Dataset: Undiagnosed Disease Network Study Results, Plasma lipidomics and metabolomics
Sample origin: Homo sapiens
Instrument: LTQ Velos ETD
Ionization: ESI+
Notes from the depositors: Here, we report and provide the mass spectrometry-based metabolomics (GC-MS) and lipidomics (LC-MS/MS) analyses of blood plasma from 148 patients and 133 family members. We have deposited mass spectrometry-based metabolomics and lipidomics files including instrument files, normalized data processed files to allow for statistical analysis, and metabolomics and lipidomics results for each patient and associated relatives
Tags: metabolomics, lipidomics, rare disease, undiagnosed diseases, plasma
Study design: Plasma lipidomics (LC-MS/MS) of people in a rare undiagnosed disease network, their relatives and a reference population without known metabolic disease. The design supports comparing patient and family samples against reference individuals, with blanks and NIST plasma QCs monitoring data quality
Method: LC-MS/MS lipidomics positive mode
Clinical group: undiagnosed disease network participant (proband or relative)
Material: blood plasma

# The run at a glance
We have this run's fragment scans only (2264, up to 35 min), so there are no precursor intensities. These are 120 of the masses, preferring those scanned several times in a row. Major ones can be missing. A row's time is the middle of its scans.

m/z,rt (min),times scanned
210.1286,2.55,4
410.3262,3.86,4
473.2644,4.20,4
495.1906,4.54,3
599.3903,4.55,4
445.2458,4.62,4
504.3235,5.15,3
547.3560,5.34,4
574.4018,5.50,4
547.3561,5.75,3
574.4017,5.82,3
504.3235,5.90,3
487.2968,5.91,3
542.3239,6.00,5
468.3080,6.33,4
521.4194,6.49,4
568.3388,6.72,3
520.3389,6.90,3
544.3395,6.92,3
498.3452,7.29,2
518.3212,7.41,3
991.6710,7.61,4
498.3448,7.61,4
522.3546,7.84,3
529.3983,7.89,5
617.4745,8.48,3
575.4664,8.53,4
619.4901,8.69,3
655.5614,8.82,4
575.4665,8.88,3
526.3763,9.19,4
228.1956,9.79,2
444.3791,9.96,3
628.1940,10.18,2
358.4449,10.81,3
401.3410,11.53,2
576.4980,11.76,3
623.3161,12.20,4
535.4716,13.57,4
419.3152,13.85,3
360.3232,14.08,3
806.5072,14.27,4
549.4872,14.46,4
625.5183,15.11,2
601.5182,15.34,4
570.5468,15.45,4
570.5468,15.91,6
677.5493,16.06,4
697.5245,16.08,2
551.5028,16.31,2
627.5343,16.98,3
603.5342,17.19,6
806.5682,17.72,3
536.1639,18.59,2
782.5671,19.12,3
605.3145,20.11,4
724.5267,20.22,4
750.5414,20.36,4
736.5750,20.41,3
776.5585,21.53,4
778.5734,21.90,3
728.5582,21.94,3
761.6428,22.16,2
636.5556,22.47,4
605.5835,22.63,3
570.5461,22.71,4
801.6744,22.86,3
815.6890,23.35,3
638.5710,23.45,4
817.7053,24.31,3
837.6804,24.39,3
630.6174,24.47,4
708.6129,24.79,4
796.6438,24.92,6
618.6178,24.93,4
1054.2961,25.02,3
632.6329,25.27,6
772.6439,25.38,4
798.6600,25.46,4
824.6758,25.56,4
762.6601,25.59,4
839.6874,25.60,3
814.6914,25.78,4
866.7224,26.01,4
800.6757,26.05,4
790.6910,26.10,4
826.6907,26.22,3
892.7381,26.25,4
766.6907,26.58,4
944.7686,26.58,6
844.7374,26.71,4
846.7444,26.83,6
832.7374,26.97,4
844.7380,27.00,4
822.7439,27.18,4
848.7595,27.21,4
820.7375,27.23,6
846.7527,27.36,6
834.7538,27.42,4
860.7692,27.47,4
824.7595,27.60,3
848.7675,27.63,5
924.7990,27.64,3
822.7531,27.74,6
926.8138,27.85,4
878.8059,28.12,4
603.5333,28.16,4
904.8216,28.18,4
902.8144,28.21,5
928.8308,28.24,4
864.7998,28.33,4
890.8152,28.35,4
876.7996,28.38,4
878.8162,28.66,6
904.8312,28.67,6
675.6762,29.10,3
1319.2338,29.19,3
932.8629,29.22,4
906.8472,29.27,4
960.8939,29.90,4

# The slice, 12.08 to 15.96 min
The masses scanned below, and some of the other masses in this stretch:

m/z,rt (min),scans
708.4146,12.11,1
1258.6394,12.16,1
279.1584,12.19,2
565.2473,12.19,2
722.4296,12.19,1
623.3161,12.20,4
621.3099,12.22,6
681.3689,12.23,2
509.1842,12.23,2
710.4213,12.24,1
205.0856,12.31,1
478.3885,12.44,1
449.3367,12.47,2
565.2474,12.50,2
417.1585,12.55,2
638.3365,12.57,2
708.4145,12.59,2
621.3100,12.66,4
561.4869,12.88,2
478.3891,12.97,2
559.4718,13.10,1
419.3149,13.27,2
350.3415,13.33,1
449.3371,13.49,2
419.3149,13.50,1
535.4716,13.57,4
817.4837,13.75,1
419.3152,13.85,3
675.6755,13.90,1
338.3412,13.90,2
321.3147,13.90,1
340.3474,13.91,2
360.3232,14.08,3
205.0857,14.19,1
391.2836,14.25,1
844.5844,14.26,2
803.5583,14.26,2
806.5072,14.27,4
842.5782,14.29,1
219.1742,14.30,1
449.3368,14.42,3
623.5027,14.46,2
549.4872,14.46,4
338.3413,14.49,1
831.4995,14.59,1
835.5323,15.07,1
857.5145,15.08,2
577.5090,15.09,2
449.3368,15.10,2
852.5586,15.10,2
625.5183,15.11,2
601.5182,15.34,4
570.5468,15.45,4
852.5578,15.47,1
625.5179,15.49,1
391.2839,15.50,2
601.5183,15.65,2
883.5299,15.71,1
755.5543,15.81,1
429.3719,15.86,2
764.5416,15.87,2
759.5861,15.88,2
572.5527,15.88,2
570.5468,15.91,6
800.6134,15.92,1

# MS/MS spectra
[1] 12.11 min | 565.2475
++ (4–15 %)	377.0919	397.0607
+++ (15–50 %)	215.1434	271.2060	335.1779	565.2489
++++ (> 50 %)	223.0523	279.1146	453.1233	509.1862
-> Ion formula probably C29H43O7P2+. Confidence 0.58.
Peaks:
  215.1434 = C15H19O+
  223.0523 = C11H12O3P+
  271.2060 = C19H27O+
  279.1146 = C15H20O3P+
  335.1779 = C19H28O3P+
  377.0919 = C15H23O7P2+
  397.0607 = C17H19O7P2+
  453.1233 = C21H27O7P2+
  509.1862 = C25H35O7P2+
  565.2489 = C29H43O7P2+ (precursor)

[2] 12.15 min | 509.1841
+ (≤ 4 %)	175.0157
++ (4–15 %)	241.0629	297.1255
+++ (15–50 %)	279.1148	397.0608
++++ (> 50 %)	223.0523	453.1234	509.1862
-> Likely metal adduct ion. Confidence 0.66.

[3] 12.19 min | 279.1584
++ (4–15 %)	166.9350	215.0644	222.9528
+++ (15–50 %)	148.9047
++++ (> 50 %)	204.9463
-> Composition C16H23O4+; not identified further. A better scan would help confirm this. Much of the strong signal is not assigned to this ion.

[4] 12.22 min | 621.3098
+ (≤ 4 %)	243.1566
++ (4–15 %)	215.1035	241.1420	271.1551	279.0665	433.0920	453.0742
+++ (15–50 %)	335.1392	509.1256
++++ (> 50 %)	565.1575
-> Composition C33H51O7P2+; not identified further. A better scan would help confirm this. Much of the strong signal is not assigned to this ion.

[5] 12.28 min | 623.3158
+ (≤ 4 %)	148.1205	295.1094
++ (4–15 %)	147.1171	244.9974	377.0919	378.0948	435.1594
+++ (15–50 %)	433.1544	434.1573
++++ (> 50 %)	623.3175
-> Ion formula probably C33H51O7P2+. What was isolated is the M+2 isotope of that ion.

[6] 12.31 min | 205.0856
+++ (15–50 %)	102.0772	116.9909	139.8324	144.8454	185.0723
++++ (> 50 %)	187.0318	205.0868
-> Composition C12H13O3+; not identified further. A better scan would help confirm this.

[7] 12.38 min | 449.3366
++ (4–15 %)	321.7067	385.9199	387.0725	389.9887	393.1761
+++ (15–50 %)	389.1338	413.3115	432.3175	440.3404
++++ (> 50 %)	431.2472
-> Ion formula probably C26H45N2O4+. A better scan would help confirm this. Much of the strong signal is not assigned to this ion.

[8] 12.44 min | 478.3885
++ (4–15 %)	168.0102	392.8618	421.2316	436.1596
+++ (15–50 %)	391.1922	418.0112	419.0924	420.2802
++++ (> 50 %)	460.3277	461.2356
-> Ion formula probably C29H52NO4+. A better scan would help confirm this. Much of the strong signal is not assigned to this ion.

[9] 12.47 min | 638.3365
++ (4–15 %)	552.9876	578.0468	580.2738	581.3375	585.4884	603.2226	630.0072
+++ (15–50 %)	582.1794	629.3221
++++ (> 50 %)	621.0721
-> Ion formula probably C33H54NO7P2+. This ion alone may not settle the call. Much of the strong signal is not assigned to this ion.

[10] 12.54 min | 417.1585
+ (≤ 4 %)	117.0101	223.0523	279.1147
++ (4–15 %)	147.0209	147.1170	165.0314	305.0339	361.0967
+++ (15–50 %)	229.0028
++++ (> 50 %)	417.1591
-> C19H31O6P2+; most likely C19H30O6P2 as [M+H]+. No structure assigned. Confidence 0.81.
Candidates for C19H30O6P2 [M+H]+, with the chance of each:
  CC(C)(C)c1ccc(OP2OCC3(COP(O)OC3)CO2)c(C(C)(C)C)c1 (51%)
  not listed (49%)
Peaks:
  147.0209 = C5H8O3P+
  147.1170 = C11H15+
  223.0523 = C11H12O3P+
  229.0028 = C5H11O6P2+
  279.1147 = C15H20O3P+
  305.0339 = C11H15O6P2+
  361.0967 = C15H23O6P2+
  417.1591 = C19H31O6P2+ (precursor)

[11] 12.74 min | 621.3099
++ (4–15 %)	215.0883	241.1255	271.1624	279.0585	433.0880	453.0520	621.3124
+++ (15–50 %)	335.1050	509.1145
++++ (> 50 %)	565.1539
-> Composition C33H51O7P2+; not identified further. A better scan would help confirm this. Much of the strong signal is not assigned to this ion.

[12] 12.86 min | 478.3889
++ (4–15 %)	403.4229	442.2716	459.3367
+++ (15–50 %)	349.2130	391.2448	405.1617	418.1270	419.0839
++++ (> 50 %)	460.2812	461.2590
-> Ion formula probably C29H52NO4+. A better scan would help confirm this. Much of the strong signal is not assigned to this ion.

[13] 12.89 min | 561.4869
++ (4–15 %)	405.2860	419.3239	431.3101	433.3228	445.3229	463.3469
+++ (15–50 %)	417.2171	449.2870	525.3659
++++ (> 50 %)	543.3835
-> Composition C36H65O4+; not identified further. A better scan would help confirm this. Much of the strong signal is not assigned to this ion.

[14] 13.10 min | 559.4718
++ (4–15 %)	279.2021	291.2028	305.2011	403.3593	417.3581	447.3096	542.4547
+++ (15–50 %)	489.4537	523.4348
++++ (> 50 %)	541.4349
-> Ion formula probably C36H63O4+. A better scan would help confirm this. Much of the strong signal is not assigned to this ion.

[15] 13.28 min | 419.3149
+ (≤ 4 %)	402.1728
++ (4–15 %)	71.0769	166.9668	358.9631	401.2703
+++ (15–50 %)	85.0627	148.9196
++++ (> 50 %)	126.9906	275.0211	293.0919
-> Composition C26H43O4+; not identified further. A better scan would help confirm this. Much of the strong signal is not assigned to this ion.

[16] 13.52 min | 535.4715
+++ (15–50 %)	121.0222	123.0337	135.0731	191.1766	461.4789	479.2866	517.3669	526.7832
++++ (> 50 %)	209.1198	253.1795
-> Composition C34H63O4+; not identified further. A better scan would help confirm this. Much of the strong signal is not assigned to this ion.

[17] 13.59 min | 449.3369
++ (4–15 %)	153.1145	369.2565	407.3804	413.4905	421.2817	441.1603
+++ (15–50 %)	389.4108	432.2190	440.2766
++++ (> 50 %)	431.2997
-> Ion formula probably C26H45N2O4+. A better scan would help confirm this.

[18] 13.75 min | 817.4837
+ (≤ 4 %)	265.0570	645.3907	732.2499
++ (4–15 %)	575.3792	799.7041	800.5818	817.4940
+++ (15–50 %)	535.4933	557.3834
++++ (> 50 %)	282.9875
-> Ion formula probably C40H75NaO13P+. A better scan would help confirm this.

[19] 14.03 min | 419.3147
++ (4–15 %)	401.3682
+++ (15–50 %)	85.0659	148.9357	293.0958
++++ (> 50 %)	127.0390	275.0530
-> Ion formula probably C26H43O4+. A better scan would help confirm this. Much of the strong signal is not assigned to this ion.

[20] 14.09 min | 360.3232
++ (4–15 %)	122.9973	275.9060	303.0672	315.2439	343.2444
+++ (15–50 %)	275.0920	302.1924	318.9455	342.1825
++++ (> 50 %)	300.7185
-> Composition C22H43NNaO+; not identified further. This ion alone may not settle the call. Much of the strong signal is not assigned to this ion.

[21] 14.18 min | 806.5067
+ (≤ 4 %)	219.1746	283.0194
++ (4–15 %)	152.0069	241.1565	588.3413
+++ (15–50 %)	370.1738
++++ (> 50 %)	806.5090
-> Tentatively CC(C)Cc1cc(Cn2c(=O)n(Cc3cc(CC(C)C)c(O)c(C(C)(C)C)c3)c(=O)n(Cc3cc(CC(C)C)c(O)c(C(C)(C)C)c3)c2=O)cc(C(C)(C)C)c1O or a related isomer (C48H69N3O6, [M+Na]+). Confidence 0.51. Class: Benzene and substituted derivatives.
Peaks:
  152.0069 = C3H3N3NaO3+
  219.1746 = C15H23O+
  241.1565 = C15H22NaO+
  370.1738 = C18H25N3NaO4+
  588.3413 = C33H47N3NaO5+
  806.5090 = C48H69N3NaO6+ (precursor)

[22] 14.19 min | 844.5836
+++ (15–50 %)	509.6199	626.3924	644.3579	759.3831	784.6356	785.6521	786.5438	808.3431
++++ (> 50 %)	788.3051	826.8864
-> Ion formula probably C49H83NO8P+. A better scan would help confirm this. Much of the strong signal is not assigned to this ion.

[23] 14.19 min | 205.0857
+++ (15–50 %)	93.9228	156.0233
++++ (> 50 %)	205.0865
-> Ion formula probably C12H13O3+. A better scan would help confirm this.

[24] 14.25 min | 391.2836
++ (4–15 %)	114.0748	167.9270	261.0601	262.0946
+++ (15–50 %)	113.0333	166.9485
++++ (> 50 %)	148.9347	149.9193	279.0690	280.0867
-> Ion formula probably C24H39O4+. A better scan would help confirm this. Much of the strong signal is not assigned to this ion.

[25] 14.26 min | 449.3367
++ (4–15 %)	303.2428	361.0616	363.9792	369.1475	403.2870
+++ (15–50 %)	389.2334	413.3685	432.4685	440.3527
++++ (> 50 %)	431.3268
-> Ion formula probably C26H45N2O4+.

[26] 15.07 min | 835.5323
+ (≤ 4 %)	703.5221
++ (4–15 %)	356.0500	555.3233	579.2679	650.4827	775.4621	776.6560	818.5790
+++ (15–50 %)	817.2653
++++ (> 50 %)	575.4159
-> Probably PI 34:2, C43H79O13P, as [M+H]+. This ion alone may not settle the call. Confidence 0.72.
Peaks:
  575.4159 = C31H59O9+
  650.4827 = C42H67O3P+•

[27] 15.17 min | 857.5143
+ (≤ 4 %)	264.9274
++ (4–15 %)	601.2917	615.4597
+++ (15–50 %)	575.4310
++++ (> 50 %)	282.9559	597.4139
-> Comes out with scan 26, and together they fit one molecule, C43H79O13P, as [M+H]+ there and [M+Na]+ here. That would make the ion C43H79NaO13P+.
Peaks:
  575.4310 = C35H59O6+

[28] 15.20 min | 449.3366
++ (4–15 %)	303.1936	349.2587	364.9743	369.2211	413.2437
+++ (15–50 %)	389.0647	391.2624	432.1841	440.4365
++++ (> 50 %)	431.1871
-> Ion formula probably C26H45N2O4+. A better scan would help confirm this. Much of the strong signal is not assigned to this ion.

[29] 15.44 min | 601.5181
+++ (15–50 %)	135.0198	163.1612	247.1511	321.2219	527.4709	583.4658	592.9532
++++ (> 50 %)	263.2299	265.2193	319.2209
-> Ion formula probably C39H69O4+. A better scan would help confirm this. Much of the strong signal is not assigned to this ion.

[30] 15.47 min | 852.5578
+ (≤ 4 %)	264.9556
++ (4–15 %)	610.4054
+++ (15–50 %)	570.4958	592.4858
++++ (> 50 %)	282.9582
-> Ion formula probably C43H83NO13P+. This ion alone may not settle the call. Confidence 0.73.
Peaks:
  592.4858 = C36H67NO3P+

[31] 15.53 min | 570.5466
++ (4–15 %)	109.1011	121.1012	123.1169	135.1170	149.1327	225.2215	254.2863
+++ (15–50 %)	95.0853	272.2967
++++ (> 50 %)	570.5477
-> Fragments with one fitting formula: 149.1327 C11H17+, 135.1170 C10H15+, 123.1169 C9H15+, 121.1012 C9H13+, 109.1011 C8H13+, 95.0853 C7H11+. No confident formula. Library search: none.

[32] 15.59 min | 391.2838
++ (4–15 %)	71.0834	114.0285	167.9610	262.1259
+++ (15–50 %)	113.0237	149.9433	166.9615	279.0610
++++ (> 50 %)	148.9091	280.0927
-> Ion formula probably C24H39O4+. A better scan would help confirm this. Much of the strong signal is not assigned to this ion.

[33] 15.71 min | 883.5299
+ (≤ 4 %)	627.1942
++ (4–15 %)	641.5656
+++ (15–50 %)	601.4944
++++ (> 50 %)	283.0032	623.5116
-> A weak lead: PI 38:6, C47H79O13P, [M+H]+. A better scan would help confirm this. Confidence 0.57.
Peaks:
  601.4944 = C35H70O5P+
  623.5116 = C34H71O9+

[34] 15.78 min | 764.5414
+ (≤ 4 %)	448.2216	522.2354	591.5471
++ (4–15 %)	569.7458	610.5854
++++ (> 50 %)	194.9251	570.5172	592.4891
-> Ion formula probably C40H79NO10P+. A better scan would help confirm this.

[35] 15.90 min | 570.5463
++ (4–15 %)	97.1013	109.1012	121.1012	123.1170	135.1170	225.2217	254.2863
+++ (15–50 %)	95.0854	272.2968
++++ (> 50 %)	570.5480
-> Fragments with one fitting formula: 135.1170 C10H15+, 123.1170 C9H15+, 121.1012 C9H13+, 109.1012 C8H13+, 97.1013 C7H13+, 95.0854 C7H11+. No confident formula. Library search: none.

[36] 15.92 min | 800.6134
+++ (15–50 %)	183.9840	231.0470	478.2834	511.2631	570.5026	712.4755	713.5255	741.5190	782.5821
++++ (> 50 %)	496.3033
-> Ion formula probably C45H87NO8P+. A better scan would help confirm this. Much of the strong signal is not assigned to this ion.

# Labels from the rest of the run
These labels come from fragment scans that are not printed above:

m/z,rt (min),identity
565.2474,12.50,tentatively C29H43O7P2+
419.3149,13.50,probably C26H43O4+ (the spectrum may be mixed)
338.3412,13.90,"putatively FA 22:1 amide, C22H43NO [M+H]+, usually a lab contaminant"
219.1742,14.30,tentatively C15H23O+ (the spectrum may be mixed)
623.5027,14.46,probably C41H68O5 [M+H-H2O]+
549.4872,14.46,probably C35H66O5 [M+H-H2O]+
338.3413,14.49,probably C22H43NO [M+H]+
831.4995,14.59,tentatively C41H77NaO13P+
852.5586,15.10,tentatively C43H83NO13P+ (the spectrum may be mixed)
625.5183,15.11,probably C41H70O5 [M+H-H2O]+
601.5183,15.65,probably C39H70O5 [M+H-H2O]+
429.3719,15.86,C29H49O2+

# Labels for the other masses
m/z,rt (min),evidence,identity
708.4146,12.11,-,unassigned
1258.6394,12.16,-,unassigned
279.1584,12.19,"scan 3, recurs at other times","probably C16H23O4+ (the spectrum may be mixed) (perhaps background, or a peak's tail)"
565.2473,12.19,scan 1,tentatively C29H43O7P2+
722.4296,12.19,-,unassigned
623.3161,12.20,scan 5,perhaps an isotope peak of C33H51O7P2+
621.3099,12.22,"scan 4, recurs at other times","probably C33H51O7P2+ (the spectrum may be mixed) (perhaps background, or a peak's tail)"
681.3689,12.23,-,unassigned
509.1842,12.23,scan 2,probably a metal adduct ion
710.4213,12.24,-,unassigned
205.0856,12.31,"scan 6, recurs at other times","probably C12H13O3+ (perhaps background, or a peak's tail)"
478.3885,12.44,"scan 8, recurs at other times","tentatively C29H52NO4+ (the spectrum may be mixed) (perhaps background, or a peak's tail)"
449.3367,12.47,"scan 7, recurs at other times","tentatively C26H45N2O4+ (the spectrum may be mixed) (perhaps background, or a peak's tail)"
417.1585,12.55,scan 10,probably C19H30O6P2 [M+H]+
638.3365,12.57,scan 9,tentatively C33H54NO7P2+ (the spectrum may be mixed)
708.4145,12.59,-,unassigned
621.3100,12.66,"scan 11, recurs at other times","probably C33H51O7P2+ (the spectrum may be mixed) (perhaps background, or a peak's tail)"
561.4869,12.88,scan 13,probably C36H65O4+ (the spectrum may be mixed)
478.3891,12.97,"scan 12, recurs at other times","tentatively C29H52NO4+ (the spectrum may be mixed) (perhaps background, or a peak's tail)"
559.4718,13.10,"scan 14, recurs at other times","tentatively C36H63O4+ (the spectrum may be mixed) (perhaps background, or a peak's tail)"
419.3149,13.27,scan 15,probably C26H43O4+ (the spectrum may be mixed)
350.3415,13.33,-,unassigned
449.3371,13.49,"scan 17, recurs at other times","tentatively C26H45N2O4+ (perhaps background, or a peak's tail)"
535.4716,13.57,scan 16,probably C34H63O4+ (the spectrum may be mixed)
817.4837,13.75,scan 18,tentatively C40H75NaO13P+
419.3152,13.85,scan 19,tentatively C26H43O4+ (the spectrum may be mixed)
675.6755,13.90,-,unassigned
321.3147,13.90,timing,"probably [M+H-NH3]+ of the molecule that gives 338.3412 (putatively FA 22:1 amide), usually a lab contaminant"
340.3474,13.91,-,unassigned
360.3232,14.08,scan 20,probably C22H43NNaO+ (the spectrum may be mixed)
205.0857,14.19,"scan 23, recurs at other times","tentatively C12H13O3+ (perhaps background, or a peak's tail)"
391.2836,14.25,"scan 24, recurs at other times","tentatively C24H39O4+ (the spectrum may be mixed) (perhaps background, or a peak's tail)"
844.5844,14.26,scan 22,tentatively C49H83NO8P+ (the spectrum may be mixed)
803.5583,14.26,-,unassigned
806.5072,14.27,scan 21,"tentatively CC(C)Cc1cc(Cn2c(=O)n(Cc3cc(CC(C)C)c(O)c(C(C)(C)C)c3)c(=O)n(Cc3cc(CC(C)C)c(O)c(C(C)(C)C)c3)c2=O)cc(C(C)(C)C)c1O or an isomer, C48H69N3O6 [M+Na]+, usually a lab contaminant"
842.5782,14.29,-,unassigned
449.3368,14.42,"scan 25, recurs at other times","tentatively C26H45N2O4+ (perhaps background, or a peak's tail)"
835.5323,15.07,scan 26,"likely PI 34:2, C43H79O13P [M+H]+"
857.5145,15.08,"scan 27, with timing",probably [M+Na]+ of the molecule that gives 835.5323 (likely PI 34:2)
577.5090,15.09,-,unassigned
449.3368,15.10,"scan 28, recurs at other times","tentatively C26H45N2O4+ (the spectrum may be mixed) (perhaps background, or a peak's tail)"
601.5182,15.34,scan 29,tentatively C39H69O4+ (the spectrum may be mixed)
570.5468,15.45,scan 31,unassigned
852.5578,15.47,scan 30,tentatively C43H83NO13P+
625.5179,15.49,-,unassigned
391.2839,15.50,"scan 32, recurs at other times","tentatively C24H39O4+ (the spectrum may be mixed) (perhaps background, or a peak's tail)"
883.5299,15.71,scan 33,"tentatively PI 38:6, C47H79O13P [M+H]+"
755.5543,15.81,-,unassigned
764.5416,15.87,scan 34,tentatively C40H79NO10P+
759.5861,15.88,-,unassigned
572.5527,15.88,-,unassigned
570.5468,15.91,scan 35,unassigned
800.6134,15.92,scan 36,tentatively C45H87NO8P+ (the spectrum may be mixed)

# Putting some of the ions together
- At 13.90 min, 2 masses probably come from one molecule, putatively FA 22:1 amide (C22H43NO), usually a lab contaminant: 338.3412 [M+H]+ and 321.3147 [M+H-NH3]+.
- At 15.07 min, 2 masses probably come from one molecule, likely PI 34:2 (C43H79O13P): 835.5323 [M+H]+ and 857.5145 [M+Na]+.